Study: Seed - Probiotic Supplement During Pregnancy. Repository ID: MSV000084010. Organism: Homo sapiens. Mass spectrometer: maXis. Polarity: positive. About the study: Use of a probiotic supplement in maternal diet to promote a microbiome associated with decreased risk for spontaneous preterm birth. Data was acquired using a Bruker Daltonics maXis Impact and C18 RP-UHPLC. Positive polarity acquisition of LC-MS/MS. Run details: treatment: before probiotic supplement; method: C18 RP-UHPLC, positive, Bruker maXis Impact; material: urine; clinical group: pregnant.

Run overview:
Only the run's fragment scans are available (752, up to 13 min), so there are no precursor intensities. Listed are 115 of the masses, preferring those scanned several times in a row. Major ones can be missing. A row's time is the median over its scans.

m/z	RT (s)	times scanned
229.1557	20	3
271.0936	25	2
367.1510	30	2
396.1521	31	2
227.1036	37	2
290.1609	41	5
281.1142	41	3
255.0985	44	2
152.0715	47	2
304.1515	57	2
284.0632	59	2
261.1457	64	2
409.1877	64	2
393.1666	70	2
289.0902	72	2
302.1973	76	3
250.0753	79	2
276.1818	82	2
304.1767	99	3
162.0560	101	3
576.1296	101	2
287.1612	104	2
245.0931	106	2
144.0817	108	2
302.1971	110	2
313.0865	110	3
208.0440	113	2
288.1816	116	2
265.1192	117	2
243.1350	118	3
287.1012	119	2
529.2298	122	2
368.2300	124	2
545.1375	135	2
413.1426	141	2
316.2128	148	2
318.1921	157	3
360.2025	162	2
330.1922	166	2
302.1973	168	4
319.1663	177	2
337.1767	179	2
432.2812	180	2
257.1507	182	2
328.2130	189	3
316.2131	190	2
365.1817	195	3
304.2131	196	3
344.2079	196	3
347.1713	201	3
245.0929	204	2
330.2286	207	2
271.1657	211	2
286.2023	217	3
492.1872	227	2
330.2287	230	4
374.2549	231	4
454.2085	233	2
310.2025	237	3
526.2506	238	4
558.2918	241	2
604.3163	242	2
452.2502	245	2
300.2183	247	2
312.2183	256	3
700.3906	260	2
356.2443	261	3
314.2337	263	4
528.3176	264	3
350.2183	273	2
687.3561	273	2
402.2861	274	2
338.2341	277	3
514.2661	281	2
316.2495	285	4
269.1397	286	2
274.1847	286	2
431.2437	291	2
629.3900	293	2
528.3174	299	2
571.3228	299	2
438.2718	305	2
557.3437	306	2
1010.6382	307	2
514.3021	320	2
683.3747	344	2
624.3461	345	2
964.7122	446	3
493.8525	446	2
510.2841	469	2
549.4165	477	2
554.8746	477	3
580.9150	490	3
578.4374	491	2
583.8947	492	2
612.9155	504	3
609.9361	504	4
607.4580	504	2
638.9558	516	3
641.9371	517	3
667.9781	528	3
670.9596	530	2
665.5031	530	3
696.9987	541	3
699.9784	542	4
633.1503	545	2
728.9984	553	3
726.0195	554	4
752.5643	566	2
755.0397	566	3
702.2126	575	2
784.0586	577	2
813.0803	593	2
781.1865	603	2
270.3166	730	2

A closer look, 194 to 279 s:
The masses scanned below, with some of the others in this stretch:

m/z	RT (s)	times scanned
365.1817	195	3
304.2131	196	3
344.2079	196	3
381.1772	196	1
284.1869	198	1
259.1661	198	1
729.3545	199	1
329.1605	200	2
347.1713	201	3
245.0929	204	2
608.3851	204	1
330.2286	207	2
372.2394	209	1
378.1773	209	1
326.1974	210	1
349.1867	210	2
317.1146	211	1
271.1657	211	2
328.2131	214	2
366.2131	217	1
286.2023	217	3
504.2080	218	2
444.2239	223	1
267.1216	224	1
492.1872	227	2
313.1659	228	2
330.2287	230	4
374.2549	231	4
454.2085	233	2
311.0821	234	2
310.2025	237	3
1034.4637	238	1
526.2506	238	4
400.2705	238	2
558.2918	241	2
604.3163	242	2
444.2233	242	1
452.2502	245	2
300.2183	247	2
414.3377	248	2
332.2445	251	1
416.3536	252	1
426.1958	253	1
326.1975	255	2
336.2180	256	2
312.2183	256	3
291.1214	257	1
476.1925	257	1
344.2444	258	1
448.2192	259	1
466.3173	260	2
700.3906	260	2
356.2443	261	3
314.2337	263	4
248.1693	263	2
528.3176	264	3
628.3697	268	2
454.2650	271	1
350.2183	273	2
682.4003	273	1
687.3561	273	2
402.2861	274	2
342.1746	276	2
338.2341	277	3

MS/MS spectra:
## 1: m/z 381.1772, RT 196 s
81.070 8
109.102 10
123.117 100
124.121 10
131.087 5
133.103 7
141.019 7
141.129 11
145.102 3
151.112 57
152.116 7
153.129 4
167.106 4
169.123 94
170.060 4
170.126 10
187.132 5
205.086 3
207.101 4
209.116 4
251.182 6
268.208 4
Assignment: Fragment formulas: 169.123 C10H17O2+, 151.112 C10H15O+, 141.129 C9H17O+, 123.117 C9H15+. C16H29O10+; most likely C16H28O10 as [M+H]+. No structure assigned.

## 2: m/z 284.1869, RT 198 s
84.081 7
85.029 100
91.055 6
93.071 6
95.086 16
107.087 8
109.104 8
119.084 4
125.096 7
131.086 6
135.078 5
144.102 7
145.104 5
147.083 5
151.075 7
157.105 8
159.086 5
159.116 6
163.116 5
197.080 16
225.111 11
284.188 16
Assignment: Assigned product ions: 125.096 C8H13O+, 95.086 C7H11+, 85.029 C4H5O2+. Composition C15H26NO4+; not identified further.

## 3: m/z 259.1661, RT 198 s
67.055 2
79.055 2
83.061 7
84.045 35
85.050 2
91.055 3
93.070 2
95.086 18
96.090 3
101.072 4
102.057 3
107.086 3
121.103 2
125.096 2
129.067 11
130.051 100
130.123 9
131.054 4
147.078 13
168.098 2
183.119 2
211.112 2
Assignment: Assigned ions: 147.078 C5H11N2O3+, 130.051 C5H8NO3+, 95.086 C7H11+, 84.045 C4H6NO+. [M+H]+ of C12H22N2O4; a weak lead is 4-methylhexanoylglutamine, CCC(C)CCC(=O)NC(CCC(N)=O)C(=O)O or something close to it.

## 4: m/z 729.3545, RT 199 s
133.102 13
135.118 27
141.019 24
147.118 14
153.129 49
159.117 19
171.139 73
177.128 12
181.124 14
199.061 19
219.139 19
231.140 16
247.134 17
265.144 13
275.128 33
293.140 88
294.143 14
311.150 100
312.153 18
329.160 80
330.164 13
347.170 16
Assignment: Tentative formulas, best first: C32H57O18+ 0.26. By mass alone: 159.117 C12H15+, 153.129 C10H17O+, 147.118 C11H15+, 135.118 C10H15+, 133.102 C10H13+.

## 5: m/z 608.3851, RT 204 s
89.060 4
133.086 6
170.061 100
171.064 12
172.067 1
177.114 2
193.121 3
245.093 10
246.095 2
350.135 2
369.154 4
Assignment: Peaks explained: 170.061 C11H8NO+, 133.086 C6H13O3+. Composition C26H58NO14+; not identified further. Likely class: Organooxygen compounds.

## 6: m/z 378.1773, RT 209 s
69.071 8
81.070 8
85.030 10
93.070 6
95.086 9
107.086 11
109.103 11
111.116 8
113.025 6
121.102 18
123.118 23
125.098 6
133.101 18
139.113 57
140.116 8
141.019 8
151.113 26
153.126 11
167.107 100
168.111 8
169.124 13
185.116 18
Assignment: Assigned product ions: 167.107 C10H15O2+, 139.113 C9H15O+. C16H28NO9+; most likely C16H24O9 as [M+NH4]+. No structure assigned.

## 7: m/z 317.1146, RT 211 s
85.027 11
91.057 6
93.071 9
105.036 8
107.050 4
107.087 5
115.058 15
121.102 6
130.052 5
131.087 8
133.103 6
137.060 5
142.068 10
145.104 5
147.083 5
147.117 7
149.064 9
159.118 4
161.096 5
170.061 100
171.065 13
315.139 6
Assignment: Assigned ions: 170.061 C11H8NO+, 133.103 C10H13+, 131.087 C10H11+, 93.071 C7H9+. Tentative composition C16H17N2O5+.

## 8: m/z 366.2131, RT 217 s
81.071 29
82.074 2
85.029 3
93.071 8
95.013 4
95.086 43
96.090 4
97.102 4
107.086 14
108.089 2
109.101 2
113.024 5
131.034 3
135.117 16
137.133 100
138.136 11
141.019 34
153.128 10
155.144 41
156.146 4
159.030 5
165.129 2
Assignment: Assigned product ions: 137.133 C10H17+, 95.086 C7H11+. C16H32NO8+; most likely C16H28O8 as [M+NH4]+. No structure assigned.

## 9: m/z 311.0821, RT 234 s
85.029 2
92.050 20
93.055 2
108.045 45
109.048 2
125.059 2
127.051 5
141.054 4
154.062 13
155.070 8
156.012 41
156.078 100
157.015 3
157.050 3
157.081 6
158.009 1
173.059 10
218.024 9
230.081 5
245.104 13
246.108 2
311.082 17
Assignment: Assigned product ions: 245.104 C12H13N4O2+, 156.078 C6H10N3O2+, 156.012 C6H6NO2S+, 154.062 C6H8N3O2+, 108.045 C6H6NO+, 92.050 C6H6N+. Composition C12H15N4O4S+; not identified further.

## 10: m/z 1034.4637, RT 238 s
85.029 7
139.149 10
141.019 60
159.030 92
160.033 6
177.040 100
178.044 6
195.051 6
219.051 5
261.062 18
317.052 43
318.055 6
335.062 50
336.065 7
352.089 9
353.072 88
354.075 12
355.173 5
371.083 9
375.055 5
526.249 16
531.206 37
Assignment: By mass alone: 139.149 C10H19+, 85.029 C4H5O2+.

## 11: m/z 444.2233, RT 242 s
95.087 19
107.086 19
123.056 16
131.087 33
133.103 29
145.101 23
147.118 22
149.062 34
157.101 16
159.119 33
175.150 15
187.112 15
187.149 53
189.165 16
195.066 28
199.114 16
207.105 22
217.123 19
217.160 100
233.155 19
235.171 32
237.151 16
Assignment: Composition C21H34NO9+; not identified further. A better scan would help confirm this.

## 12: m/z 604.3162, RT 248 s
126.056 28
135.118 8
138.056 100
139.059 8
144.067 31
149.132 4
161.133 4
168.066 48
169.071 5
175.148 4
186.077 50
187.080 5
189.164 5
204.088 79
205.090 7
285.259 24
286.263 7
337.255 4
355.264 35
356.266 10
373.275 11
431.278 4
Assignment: By mass alone: 144.067 C6H10NO3+, 138.056 C7H8NO2+, 135.118 C10H15+, 126.056 C6H8NO2+.

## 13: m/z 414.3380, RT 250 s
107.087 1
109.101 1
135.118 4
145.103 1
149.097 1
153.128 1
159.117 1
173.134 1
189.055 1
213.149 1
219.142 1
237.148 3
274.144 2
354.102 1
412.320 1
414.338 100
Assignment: Assigned product ions: 173.134 C13H17+, 153.128 C10H17O+, 149.097 C10H13O+, 135.118 C10H15+, 109.101 C8H13+, 107.087 C8H11+. Tentative composition C27H44NO2+.

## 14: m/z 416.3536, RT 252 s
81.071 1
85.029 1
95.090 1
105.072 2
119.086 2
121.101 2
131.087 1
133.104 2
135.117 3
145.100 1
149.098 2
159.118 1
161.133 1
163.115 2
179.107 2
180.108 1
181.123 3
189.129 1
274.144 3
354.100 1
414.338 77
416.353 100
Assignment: Composition C27H46NO2+; not identified further. A better scan would help confirm this.

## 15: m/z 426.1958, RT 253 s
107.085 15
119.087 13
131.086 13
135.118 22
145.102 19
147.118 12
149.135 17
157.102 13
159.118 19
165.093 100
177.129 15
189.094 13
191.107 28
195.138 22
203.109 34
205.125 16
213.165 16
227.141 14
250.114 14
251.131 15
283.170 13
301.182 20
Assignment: Tentative composition C21H32NO6S+. A better scan would help confirm this.

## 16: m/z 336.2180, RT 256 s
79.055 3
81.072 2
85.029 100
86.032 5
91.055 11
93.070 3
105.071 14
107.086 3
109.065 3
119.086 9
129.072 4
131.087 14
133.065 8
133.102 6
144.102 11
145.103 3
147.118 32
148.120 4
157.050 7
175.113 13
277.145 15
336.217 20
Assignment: Fragments: 147.118 C11H15+, 85.029 C4H5O2+. A weak lead: CAR 12:4, C19H29NO4, [M+H]+.

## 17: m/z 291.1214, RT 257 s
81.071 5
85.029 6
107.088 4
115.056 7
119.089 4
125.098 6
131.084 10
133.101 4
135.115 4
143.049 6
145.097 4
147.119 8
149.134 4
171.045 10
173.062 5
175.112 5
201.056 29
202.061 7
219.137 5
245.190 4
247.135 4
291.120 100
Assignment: Tentative composition C14H20NaO5+.

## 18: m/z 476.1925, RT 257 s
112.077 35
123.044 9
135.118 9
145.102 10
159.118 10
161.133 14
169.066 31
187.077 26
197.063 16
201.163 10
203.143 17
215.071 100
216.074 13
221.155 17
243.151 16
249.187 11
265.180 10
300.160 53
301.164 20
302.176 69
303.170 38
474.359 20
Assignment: C24H30NO9+; most likely C24H29NO9 as [M+H]+. No structure assigned. A better scan would help confirm this.

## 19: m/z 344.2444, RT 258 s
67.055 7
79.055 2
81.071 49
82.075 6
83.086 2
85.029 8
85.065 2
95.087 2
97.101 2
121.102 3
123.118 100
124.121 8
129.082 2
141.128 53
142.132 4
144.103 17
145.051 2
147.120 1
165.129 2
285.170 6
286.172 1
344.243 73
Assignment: Fragments: 141.128 C9H17O+, 123.118 C9H15+, 81.071 C6H9+. C18H34NO5+; most likely C18H33NO5 as [M+H]+. No structure assigned.

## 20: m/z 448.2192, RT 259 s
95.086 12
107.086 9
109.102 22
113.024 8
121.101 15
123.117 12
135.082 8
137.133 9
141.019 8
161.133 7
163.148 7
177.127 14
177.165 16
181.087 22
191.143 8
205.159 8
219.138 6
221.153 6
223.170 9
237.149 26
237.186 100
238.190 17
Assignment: By mass alone: 137.133 C10H17+, 123.117 C9H15+, 109.102 C8H13+, 107.086 C8H11+, 95.086 C7H11+.

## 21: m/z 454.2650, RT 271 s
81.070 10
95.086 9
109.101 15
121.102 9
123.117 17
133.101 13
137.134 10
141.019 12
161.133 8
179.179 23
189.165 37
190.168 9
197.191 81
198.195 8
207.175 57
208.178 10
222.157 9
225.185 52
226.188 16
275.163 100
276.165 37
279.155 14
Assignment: Fragment formulas: 225.185 C14H25O2+, 207.175 C14H23O+, 197.191 C13H25O+. C20H40NO10+; most likely C20H36O10 as [M+NH4]+. No structure assigned.

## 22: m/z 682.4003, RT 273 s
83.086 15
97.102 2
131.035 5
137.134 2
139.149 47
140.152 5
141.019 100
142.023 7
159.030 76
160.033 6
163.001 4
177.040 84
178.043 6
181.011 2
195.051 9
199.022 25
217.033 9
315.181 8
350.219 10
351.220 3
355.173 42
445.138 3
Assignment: By mass alone: 139.149 C10H19+, 83.086 C6H11+.

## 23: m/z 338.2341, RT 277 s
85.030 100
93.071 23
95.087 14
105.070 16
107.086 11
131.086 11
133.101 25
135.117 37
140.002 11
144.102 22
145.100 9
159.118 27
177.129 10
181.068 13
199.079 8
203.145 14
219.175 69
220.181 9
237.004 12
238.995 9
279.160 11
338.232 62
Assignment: Assigned product ions: 219.175 C15H23O+, 159.118 C12H15+, 144.102 C7H14NO2+, 133.101 C10H13+, 93.071 C7H9+, 85.030 C4H5O2+. [M+H]+ of CAR 12:3, C19H31NO4 (rule-based lipid annotation). The chain is known only by its carbons and double bonds.

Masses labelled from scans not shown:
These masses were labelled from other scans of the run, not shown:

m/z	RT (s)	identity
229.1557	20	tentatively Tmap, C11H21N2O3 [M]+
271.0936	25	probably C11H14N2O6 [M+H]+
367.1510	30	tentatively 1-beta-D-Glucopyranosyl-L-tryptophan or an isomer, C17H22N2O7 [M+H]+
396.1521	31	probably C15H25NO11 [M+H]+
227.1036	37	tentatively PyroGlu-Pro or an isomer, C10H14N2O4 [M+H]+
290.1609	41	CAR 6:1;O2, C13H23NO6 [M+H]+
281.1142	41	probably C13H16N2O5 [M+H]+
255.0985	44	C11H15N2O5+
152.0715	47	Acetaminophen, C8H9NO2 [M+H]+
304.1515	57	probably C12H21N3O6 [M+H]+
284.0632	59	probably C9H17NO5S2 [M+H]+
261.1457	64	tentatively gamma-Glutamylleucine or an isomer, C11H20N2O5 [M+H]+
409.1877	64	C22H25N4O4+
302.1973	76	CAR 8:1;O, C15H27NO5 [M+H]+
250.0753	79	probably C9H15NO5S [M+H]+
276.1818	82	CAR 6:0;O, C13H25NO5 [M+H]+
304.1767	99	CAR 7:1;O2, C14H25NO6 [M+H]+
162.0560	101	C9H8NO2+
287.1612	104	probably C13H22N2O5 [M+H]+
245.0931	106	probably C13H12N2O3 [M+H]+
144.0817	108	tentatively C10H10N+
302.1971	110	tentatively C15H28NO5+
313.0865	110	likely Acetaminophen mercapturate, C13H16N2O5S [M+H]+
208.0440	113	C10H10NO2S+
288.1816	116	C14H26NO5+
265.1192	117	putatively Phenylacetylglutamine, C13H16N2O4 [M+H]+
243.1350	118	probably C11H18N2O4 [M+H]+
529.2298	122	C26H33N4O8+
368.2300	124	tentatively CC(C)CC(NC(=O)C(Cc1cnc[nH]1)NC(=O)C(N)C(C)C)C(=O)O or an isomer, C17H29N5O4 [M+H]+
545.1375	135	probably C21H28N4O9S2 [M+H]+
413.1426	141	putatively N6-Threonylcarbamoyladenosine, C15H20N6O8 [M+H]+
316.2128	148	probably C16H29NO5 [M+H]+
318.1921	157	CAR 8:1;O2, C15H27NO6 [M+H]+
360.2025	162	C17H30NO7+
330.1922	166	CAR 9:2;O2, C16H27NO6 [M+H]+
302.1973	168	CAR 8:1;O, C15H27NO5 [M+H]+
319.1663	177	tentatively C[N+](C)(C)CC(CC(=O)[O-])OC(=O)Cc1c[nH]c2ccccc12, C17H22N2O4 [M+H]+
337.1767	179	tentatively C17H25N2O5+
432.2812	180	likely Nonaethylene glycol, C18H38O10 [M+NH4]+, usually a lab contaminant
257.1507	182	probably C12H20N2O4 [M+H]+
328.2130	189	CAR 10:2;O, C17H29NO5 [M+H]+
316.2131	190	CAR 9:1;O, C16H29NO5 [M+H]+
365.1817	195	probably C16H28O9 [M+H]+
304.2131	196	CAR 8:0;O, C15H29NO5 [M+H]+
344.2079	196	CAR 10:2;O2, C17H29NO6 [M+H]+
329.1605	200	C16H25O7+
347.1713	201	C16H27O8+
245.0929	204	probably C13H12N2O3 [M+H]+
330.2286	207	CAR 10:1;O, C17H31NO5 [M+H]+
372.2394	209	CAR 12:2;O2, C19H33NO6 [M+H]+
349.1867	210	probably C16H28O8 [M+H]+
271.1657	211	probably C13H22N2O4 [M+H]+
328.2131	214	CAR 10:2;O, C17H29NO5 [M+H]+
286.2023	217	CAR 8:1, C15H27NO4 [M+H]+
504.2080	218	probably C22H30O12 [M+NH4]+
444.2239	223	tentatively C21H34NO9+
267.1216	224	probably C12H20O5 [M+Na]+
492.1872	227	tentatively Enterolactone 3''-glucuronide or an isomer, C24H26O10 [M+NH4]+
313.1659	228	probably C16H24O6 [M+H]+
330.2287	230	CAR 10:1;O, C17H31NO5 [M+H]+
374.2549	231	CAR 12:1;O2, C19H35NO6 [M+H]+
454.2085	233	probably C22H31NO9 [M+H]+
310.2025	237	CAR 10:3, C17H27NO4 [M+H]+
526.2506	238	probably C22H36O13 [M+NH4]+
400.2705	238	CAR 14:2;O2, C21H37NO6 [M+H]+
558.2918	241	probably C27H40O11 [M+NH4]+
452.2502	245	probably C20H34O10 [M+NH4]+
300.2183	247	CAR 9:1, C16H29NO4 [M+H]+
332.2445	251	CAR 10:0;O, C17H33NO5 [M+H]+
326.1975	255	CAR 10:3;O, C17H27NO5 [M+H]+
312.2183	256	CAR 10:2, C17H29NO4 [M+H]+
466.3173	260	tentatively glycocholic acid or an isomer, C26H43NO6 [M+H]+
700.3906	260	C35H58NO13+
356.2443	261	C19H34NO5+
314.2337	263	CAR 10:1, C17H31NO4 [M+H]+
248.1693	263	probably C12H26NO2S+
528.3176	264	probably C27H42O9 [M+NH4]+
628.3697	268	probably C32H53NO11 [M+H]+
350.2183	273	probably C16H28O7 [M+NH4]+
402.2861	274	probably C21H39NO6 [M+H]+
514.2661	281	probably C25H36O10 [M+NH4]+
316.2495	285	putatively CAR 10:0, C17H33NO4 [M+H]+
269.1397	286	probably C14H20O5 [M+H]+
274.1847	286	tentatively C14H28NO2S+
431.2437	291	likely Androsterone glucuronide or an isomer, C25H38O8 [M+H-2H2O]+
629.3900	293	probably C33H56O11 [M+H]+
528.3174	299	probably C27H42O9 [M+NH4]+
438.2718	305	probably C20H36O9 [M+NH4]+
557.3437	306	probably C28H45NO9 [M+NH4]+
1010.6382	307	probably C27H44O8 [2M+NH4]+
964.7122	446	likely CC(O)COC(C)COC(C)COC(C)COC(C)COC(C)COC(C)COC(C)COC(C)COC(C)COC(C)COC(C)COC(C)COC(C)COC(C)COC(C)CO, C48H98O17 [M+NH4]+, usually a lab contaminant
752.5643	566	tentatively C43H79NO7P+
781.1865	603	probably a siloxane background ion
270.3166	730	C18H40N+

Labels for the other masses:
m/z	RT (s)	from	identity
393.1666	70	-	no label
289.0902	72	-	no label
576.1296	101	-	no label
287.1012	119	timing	probably [M+Na]+ of the molecule that gives 265.1192 (putatively Phenylacetylglutamine)
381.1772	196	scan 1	probably C16H28O10 [M+H]+
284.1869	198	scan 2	C15H26NO4+
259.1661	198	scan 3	tentatively 4-methylhexanoylglutamine or an isomer, C12H22N2O4 [M+H]+
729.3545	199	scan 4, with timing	probably [2M+H]+ of the molecule that gives 365.1817 (C16H28O9)
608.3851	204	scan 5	C26H58NO14+
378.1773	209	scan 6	probably C16H24O9 [M+NH4]+
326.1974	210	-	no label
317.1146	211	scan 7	tentatively C16H17N2O5+
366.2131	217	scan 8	probably C16H28O8 [M+NH4]+
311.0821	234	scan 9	C12H15N4O4S+
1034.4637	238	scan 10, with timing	probably [2M+NH4]+ of the molecule that gives 526.2506 (C22H36O13)
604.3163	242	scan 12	no label
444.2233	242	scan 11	probably C21H34NO9+
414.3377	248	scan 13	tentatively C27H44NO2+
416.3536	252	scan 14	probably C27H46NO2+
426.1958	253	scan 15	tentatively C21H32NO6S+
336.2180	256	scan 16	tentatively CAR 12:4, C19H29NO4 [M+H]+
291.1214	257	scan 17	tentatively C14H20NaO5+
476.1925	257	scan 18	probably C24H29NO9 [M+H]+
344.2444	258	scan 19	probably C18H33NO5 [M+H]+
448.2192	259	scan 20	no label
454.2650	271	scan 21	probably C20H36O10 [M+NH4]+
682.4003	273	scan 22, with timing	probably [2M+NH4]+ of the molecule that gives 350.2183 (C16H28O7)
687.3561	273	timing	probably [2M+Na]+ of the molecule that gives 350.2183 (C16H28O7)
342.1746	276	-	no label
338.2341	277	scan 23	CAR 12:3, C19H31NO4 [M+H]+
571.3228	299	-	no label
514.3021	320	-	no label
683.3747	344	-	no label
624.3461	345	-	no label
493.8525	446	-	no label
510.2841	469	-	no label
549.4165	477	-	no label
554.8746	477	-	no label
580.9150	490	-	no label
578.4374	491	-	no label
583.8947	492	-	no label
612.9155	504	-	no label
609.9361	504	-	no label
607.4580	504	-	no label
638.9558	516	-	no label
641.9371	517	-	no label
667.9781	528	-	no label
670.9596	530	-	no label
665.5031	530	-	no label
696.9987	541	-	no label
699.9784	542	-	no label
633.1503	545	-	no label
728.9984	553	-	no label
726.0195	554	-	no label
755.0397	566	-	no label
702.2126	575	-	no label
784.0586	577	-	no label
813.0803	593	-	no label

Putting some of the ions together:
- At 117 s, 2 masses probably come from one molecule, putatively Phenylacetylglutamine (C13H16N2O4): 265.1192 [M+H]+ and 287.1012 [M+Na]+.
- At 195 s, 2 masses probably come from one molecule, C16H28O9: 365.1817 [M+H]+ and 729.3545 [2M+H]+.
- At 238 s, 2 masses probably come from one molecule, C22H36O13: 526.2506 [M+NH4]+ and 1034.4637 [2M+NH4]+.
- At 273 s, 3 masses probably come from one molecule, C16H28O7: 350.2183 [M+NH4]+, 687.3561 [2M+Na]+ and 682.4003 [2M+NH4]+.